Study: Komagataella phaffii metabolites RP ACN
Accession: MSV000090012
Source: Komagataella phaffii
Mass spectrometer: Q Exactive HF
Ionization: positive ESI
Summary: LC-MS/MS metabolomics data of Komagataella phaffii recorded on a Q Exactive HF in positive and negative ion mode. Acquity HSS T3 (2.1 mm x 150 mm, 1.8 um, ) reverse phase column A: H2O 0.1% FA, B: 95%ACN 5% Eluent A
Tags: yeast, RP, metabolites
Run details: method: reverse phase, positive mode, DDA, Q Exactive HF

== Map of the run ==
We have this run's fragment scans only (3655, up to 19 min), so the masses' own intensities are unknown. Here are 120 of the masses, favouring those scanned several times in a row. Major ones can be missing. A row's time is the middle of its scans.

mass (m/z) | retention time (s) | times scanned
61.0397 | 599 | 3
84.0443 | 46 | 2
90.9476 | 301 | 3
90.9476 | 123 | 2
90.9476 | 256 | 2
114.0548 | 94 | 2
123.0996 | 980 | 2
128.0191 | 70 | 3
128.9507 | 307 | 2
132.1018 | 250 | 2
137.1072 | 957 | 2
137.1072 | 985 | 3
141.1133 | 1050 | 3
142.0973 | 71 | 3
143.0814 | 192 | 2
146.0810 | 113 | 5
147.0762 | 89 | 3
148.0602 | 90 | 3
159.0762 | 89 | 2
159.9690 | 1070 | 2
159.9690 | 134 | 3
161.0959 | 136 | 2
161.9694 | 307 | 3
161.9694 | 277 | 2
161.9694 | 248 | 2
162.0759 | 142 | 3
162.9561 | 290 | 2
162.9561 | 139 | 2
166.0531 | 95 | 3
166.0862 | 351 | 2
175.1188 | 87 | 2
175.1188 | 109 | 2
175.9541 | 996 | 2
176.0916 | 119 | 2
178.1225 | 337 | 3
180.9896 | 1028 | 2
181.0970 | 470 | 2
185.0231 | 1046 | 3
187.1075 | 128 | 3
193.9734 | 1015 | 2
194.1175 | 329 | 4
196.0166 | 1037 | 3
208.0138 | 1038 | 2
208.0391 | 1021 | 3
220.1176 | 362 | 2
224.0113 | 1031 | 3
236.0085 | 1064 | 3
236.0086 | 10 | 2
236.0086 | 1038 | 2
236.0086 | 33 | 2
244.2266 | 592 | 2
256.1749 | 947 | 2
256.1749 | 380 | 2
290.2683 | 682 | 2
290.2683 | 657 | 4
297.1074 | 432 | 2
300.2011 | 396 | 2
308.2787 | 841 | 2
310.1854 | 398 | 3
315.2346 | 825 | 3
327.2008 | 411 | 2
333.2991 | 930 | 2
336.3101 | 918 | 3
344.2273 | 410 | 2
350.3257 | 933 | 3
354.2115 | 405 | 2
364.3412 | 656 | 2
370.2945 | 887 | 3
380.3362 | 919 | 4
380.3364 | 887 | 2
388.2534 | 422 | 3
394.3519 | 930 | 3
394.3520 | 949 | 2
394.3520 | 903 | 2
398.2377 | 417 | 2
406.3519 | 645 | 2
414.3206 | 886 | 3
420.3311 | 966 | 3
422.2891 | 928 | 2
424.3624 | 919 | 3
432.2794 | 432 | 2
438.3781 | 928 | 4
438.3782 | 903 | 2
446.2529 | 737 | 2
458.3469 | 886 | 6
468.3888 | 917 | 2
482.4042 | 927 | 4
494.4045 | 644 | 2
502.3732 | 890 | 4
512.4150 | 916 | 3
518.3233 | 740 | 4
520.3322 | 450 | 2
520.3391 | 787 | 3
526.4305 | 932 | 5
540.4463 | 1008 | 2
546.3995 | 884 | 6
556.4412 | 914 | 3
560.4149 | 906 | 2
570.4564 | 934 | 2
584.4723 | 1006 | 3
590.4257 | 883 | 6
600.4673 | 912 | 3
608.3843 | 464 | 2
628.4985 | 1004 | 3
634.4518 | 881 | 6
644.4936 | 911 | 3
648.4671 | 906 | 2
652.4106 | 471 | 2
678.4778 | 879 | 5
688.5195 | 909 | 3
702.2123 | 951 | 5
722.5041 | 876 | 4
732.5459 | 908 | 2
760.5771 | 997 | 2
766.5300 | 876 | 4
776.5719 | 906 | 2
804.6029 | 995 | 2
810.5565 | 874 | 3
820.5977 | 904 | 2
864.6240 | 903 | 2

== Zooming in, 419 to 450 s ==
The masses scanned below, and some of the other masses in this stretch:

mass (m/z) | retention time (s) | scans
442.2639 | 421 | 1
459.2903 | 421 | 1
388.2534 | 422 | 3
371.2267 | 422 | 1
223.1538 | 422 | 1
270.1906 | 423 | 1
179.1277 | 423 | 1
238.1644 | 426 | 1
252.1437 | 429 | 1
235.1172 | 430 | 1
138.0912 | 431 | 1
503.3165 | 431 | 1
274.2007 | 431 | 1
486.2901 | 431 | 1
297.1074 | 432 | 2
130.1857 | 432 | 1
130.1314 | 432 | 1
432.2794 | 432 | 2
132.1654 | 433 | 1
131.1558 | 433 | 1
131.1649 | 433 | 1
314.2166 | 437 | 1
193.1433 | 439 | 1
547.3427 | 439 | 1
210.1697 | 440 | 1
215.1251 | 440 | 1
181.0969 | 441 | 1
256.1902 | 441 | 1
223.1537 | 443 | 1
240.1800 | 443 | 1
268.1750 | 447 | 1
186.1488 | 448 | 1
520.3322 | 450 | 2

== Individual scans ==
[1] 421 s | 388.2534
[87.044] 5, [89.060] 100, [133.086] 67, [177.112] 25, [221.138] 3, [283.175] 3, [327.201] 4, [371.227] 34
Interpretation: [M+NH4]+ of C16H34O9: Octaethylene glycol, OCCOCCOCCOCCOCCOCCOCCOCCO. Likely class: Organooxygen compounds.
Ranked candidates for C16H34O9 [M+NH4]+:
  Octaethylene glycol, OCCOCCOCCOCCOCCOCCOCCOCCO 91%
  none of these 9%
Assigned peaks:
  87.044 C4H7O2+
  89.060 C4H9O2+ from *CCOCCO
  133.086 C6H13O3+ from *CCOCCOCCO
  177.112 C8H17O4+ from *CCOCCOCCOCCO
  371.227 C16H35O9+ (loss of NH3)

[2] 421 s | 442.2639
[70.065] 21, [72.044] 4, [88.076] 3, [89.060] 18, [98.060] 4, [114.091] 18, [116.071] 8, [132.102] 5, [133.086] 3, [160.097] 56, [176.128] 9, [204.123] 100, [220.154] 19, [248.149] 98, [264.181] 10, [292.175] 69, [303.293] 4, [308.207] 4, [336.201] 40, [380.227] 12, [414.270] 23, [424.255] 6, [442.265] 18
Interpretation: Ion formula probably C19H40NO10+.
Assigned peaks:
  70.065 C4H8N+
  89.060 C4H9O2+
  114.091 C6H12NO+
  116.071 C5H10NO2+
  132.102 C6H14NO2+
  160.097 C7H14NO3+
  176.128 C8H18NO3+
  204.123 C9H18NO4+
  220.154 C10H22NO4+
  248.149 C11H22NO5+
  264.181 C12H26NO5+
  292.175 C13H26NO6+
  336.201 C15H30NO7+
  380.227 C17H34NO8+ (loss of C2H6O2)
  414.270 C18H40NO9+ (loss of CO)
  424.255 C19H38NO9+ (loss of H2O)
  442.265 precursor

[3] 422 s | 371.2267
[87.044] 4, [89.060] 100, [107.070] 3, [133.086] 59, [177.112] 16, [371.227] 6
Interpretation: Comes out with scan 1, and together they fit one molecule, C16H34O9, as [M+NH4]+ there and [M+H]+ here. The ion is then C16H35O9+.
Assigned peaks:
  87.044 C4H7O2+
  89.060 C4H9O2+
  133.086 C6H13O3+
  177.112 C8H17O4+
  371.227 precursor

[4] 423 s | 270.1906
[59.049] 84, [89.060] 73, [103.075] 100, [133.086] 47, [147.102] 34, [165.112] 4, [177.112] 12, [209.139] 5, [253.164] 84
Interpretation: [M+NH4]+ of C11H24O6: 2,5,8,11,14-Pentaoxahexadecan-16-ol, COCCOCCOCCOCCOCCO.
Ranked candidates for C11H24O6 [M+NH4]+:
  2,5,8,11,14-Pentaoxahexadecan-16-ol, COCCOCCOCCOCCOCCO 94%
  none of these 6%
Assigned peaks:
  59.049 C3H7O+
  89.060 C4H9O2+
  103.075 C5H11O2+ from *CCOCCOC
  133.086 C6H13O3+
  147.102 C7H15O3+ from *CCOCCOCCOC
  177.112 C8H17O4+
  209.139 C9H21O5+ (loss of C2H7NO)
  253.164 C11H25O6+ (loss of NH3)

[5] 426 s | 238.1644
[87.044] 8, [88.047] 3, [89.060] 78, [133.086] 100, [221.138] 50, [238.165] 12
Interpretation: The ion is C10H24NO5+. Likely class: Organooxygen compounds.
Assigned peaks:
  87.044 C4H7O2+
  89.060 C4H9O2+
  133.086 C6H13O3+
  221.138 C10H21O5+ (loss of NH3)
  238.165 precursor

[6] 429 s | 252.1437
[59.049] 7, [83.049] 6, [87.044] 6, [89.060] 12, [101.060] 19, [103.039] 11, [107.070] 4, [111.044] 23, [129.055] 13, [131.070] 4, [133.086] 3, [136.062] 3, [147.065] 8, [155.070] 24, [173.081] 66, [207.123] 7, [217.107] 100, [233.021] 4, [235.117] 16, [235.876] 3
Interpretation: The ion is C10H22NO6+.
Assigned peaks:
  59.049 C3H7O+
  83.049 C5H7O+
  87.044 C4H7O2+
  89.060 C4H9O2+
  101.060 C5H9O2+
  103.039 C4H7O3+
  107.070 C4H11O3+
  111.044 C6H7O2+
  129.055 C6H9O3+
  147.065 C6H11O4+
  155.070 C8H11O3+
  173.081 C8H13O4+
  207.123 C9H19O5+ (loss of CH3NO)
  217.107 C10H17O5+ (loss of H2O + NH3)
  235.117 C10H19O6+ (loss of NH3)

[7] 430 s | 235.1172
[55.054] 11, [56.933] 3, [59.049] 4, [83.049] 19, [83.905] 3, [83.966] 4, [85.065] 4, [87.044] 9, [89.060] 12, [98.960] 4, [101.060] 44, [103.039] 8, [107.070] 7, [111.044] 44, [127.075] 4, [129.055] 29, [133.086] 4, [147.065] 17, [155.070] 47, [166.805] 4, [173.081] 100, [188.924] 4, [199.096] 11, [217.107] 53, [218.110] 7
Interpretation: The ion is C10H19O6+. Likely class: Hydroxy acids and derivatives.
Assigned peaks:
  55.054 C4H7+
  83.049 C5H7O+
  87.044 C4H7O2+
  89.060 C4H9O2+
  101.060 C5H9O2+
  103.039 C4H7O3+
  107.070 C4H11O3+
  111.044 C6H7O2+
  127.075 C7H11O2+
  129.055 C6H9O3+
  133.086 C6H13O3+
  147.065 C6H11O4+ (loss of C4H8O2)
  155.070 C8H11O3+
  173.081 C8H13O4+ (loss of C2H6O2)
  199.096 C10H15O4+ (loss of 2 H2O)
  217.107 C10H17O5+ (loss of H2O)

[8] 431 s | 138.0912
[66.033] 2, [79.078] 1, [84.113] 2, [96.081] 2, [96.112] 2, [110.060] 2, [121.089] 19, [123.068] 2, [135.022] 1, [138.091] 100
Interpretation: Likely formula C8H11NO ([M+H]+, ion C8H12NO+).
Assigned peaks:
  66.033 C4H4N+ (loss of C4H8O)
  96.081 C6H10N+ (loss of C2H2O)
  110.060 C6H8NO+ (loss of C2H4)
  121.089 C8H11N+•
  123.068 C7H9NO+•
  138.091 precursor

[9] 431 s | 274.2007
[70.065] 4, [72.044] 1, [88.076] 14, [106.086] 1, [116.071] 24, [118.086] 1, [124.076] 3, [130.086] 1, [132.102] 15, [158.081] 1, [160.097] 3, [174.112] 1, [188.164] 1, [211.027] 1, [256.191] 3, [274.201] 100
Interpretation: The ion is C14H28NO4+.
Assigned peaks:
  70.065 C4H8N+
  72.044 C3H6NO+
  88.076 C4H10NO+
  106.086 C4H12NO2+
  116.071 C5H10NO2+
  124.076 C7H10NO+
  132.102 C6H14NO2+
  158.081 C7H12NO3+
  160.097 C7H14NO3+
  188.164 C10H22NO2+ (loss of C4H6O2)
  256.191 C14H26NO3+ (loss of H2O)
  274.201 precursor

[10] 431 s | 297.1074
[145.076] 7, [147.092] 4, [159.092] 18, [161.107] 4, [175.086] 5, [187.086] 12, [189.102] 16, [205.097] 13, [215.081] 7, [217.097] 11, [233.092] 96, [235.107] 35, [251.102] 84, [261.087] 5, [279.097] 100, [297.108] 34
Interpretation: Likely formula C13H16N2O6 ([M+H]+, ion C13H17N2O6+).
Ranked candidates for C13H16N2O6 [M+H]+:
  Cc1ncc(CO)c(C=NC(CCC(=O)O)C(=O)O)c1O 7%
  O=C(O)CCC(N=CC=C1C=C(C(=O)O)NCC1)C(=O)O 3%
  O=C(O)CCc1cnc(CCC(=O)O)c(CCC(=O)O)n1 (in silico) 3%
  none of these 87%
Assigned peaks:
  145.076 C9H9N2+
  159.092 C10H11N2+
  175.086 C10H11N2O+
  187.086 C11H11N2O+
  189.102 C11H13N2O+
  205.097 C11H13N2O2+ (loss of C2H4O4)
  215.081 C12H11N2O2+
  217.097 C12H13N2O2+ (loss of CH4O4)
  233.092 C12H13N2O3+ (loss of CH2O2 + H2O)
  235.107 C12H15N2O3+ (loss of CH2O3)
  251.102 C12H15N2O4+ (loss of CH2O2)
  261.087 C13H13N2O4+ (loss of 2 H2O)
  279.097 C13H15N2O5+ (loss of H2O)
  297.108 precursor

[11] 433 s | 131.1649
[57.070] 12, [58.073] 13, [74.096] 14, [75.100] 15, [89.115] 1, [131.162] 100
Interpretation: By mass alone: 74.096 C4H12N+.

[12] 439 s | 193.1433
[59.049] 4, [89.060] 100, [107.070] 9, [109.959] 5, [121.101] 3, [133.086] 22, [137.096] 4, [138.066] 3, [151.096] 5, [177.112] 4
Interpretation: Likely formula C9H20O4 ([M+H]+, ion C9H21O4+). Likely class: Organooxygen compounds.
Assigned peaks:
  59.049 C3H7O+
  89.060 C4H9O2+
  107.070 C4H11O3+ (loss of C5H10O)
  133.086 C6H13O3+ (loss of C3H8O)
  151.096 C6H15O4+ (loss of C3H6)

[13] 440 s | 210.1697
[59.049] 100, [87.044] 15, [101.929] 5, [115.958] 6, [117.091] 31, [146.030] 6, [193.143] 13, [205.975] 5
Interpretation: Elutes with scan 12, and together they fit one molecule, C9H20O4, as [M+H]+ there and [M+NH4]+ here. So this ion is probably C9H24NO4+.
Ranked candidates for C9H20O4 [M+NH4]+:
  1-[2-(2-hydroxypropoxy)propoxy]propan-2-ol, CC(O)COCC(C)OCC(C)O 14%
  3-[3-(3-hydroxypropoxy)propoxy]propan-1-ol, OCCCOCCCOCCCO 12%
  2-[2-(2-hydroxypropoxy)propoxy]propan-1-ol, CC(O)COC(C)COC(C)CO 7%
  none of these 67%
Assigned peaks:
  59.049 C3H7O+
  87.044 C4H7O2+
  117.091 C6H13O2+
  193.143 C9H21O4+ (loss of NH3)

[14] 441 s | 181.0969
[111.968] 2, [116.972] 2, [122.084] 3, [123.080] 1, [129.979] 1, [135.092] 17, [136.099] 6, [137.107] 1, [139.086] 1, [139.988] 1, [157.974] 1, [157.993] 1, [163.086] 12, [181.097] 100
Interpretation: The ion is C9H13N2O2+.
Assigned peaks:
  122.084 C7H10N2+•
  123.080 C8H11O+ (loss of CH2N2O)
  135.092 C8H11N2+ (loss of CH2O2)
  136.099 C8H12N2+•
  137.107 C8H13N2+ (loss of CO2)
  139.086 C7H11N2O+ (loss of C2H2O)
  163.086 C9H11N2O+ (loss of H2O)
  181.097 precursor

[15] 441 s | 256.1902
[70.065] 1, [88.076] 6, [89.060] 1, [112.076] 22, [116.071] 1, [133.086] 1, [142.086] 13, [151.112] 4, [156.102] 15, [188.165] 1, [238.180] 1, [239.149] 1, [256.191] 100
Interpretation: The ion is C14H26NO3+.
Assigned peaks:
  70.065 C4H8N+
  88.076 C4H10NO+
  112.076 C6H10NO+
  116.071 C5H10NO2+
  142.086 C7H12NO2+
  151.112 C10H15O+
  156.102 C8H14NO2+
  238.180 C14H24NO2+ (loss of H2O)
  256.191 precursor

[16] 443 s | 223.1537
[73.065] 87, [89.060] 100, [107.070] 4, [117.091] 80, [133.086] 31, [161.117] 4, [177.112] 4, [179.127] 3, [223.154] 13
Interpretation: The ion is C10H23O5+. Likely class: Organooxygen compounds.
Assigned peaks:
  73.065 C4H9O+
  89.060 C4H9O2+
  107.070 C4H11O3+
  117.091 C6H13O2+
  133.086 C6H13O3+ (loss of C4H10O2)
  223.154 precursor

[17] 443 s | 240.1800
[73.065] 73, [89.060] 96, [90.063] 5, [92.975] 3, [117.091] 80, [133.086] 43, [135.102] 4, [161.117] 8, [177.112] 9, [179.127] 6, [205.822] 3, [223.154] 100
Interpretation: [M+NH4]+ of C10H22O5, probably 3,6,9,12-Tetraoxatetradecan-1-ol, CCOCCOCCOCCOCCO.
Ranked candidates for C10H22O5 [M+NH4]+:
  3,6,9,12-Tetraoxatetradecan-1-ol, CCOCCOCCOCCOCCO 75%
  none of these 25%
Assigned peaks:
  73.065 C4H9O+ from *CCOCC
  89.060 C4H9O2+
  117.091 C6H13O2+ from *CCOCCOCC
  135.102 C6H15O3+
  161.117 C8H17O3+ from *CCOCCOCCOCC
  177.112 C8H17O4+
  179.127 C8H19O4+ (loss of C2H7NO)
  223.154 C10H23O5+ (loss of NH3)

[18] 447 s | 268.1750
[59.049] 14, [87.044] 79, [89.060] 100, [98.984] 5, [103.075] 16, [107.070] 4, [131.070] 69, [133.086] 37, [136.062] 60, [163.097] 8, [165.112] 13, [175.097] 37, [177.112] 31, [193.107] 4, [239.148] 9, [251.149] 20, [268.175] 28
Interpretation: Likely formula C11H22O6 ([M+NH4]+, ion C11H26NO6+).
Ranked candidates for C11H22O6 [M+NH4]+:
  COCCOCCOCCOCCOCC=O 22%
  methyl 3-[2-[2-(2-methoxyethoxy)ethoxy]ethoxy]propanoate, COCCOCCOCCOCCC(=O)OC 14%
  none of these 64%
Assigned peaks:
  59.049 C3H7O+
  87.044 C4H7O2+
  89.060 C4H9O2+
  103.075 C5H11O2+
  131.070 C6H11O3+
  133.086 C6H13O3+
  163.097 C7H15O4+
  165.112 C7H17O4+
  175.097 C8H15O4+
  177.112 C8H17O4+ (loss of C3H9NO2)
  193.107 C8H17O5+ (loss of C3H9NO)
  239.148 C10H23O6+ (loss of CH3N)
  251.149 C11H23O6+ (loss of NH3)
  268.175 precursor

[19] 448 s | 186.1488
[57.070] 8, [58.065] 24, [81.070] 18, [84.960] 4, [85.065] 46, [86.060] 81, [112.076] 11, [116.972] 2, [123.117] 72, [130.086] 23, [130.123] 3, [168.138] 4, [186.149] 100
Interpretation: The ion is C10H20NO2+.
Assigned peaks:
  57.070 C4H9+
  58.065 C3H8N+
  81.070 C6H9+
  85.065 C5H9O+
  86.060 C4H8NO+
  112.076 C6H10NO+ (loss of C4H10O)
  123.117 C9H15+ (loss of CH5NO2)
  130.086 C6H12NO2+ (loss of C4H8)
  168.138 C10H18NO+ (loss of H2O)
  186.149 precursor

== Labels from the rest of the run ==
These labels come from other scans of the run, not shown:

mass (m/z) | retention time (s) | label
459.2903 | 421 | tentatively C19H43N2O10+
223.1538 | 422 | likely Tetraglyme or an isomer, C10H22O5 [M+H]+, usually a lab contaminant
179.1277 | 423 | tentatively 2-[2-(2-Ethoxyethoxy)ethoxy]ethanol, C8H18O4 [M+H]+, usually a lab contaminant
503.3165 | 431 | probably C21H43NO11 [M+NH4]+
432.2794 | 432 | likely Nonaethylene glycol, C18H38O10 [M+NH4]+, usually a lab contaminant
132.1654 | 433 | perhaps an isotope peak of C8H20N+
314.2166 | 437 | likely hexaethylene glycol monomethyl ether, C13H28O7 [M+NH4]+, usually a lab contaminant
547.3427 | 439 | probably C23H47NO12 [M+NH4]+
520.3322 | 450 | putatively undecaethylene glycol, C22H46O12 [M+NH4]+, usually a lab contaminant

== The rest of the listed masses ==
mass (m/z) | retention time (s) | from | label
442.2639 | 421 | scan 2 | tentatively C19H40NO10+, in a PEG-type series, so probably a contaminant
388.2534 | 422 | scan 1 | Octaethylene glycol, C16H34O9 [M+NH4]+, usually a lab contaminant
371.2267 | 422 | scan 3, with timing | probably [M+H]+ of the molecule that gives 388.2534 (Octaethylene glycol), usually a lab contaminant
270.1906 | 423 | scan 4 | 2,5,8,11,14-Pentaoxahexadecan-16-ol, C11H24O6 [M+NH4]+, usually a lab contaminant
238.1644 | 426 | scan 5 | C10H24NO5+
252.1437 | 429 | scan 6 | C10H22NO6+
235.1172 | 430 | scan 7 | C10H19O6+
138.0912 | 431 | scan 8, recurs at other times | probably C8H11NO [M+H]+ (perhaps background, or a peak's tail)
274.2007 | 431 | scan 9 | C14H28NO4+
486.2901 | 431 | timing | probably [M+H]+ of the molecule that gives 503.3165 (C21H43NO11)
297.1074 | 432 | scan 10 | probably C13H16N2O6 [M+H]+
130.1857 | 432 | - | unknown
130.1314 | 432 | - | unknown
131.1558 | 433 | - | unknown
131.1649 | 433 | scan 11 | unknown
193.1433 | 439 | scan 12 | probably C9H20O4 [M+H]+
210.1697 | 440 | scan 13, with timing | probably [M+NH4]+ of the molecule that gives 193.1433 (C9H20O4)
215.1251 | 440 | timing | probably [M+Na]+ of the molecule that gives 193.1433 (C9H20O4)
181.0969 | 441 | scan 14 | C9H13N2O2+
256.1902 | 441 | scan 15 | C14H26NO3+
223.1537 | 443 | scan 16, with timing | probably [M+H]+ of the molecule that gives 240.1800 (likely 3,6,9,12-Tetraoxatetradecan-1-ol), usually a lab contaminant
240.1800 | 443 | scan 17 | likely 3,6,9,12-Tetraoxatetradecan-1-ol, C10H22O5 [M+NH4]+, usually a lab contaminant
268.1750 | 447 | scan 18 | probably C11H22O6 [M+NH4]+
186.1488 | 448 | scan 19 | C10H20NO2+

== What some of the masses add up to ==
- At 422 s, 2 masses probably come from one molecule, Octaethylene glycol (C16H34O9), usually a lab contaminant: 388.2534 [M+NH4]+ and 371.2267 [M+H]+.
- At 431 s, 2 masses probably come from one molecule, C21H43NO11: 503.3165 [M+NH4]+ and 486.2901 [M+H]+.
- At 439 s, 3 masses probably come from one molecule, C9H20O4: 193.1433 [M+H]+, 215.1251 [M+Na]+ and 210.1697 [M+NH4]+.
- At 443 s, 2 masses probably come from one molecule, likely 3,6,9,12-Tetraoxatetradecan-1-ol (C10H22O5), usually a lab contaminant: 240.1800 [M+NH4]+ and 223.1537 [M+H]+.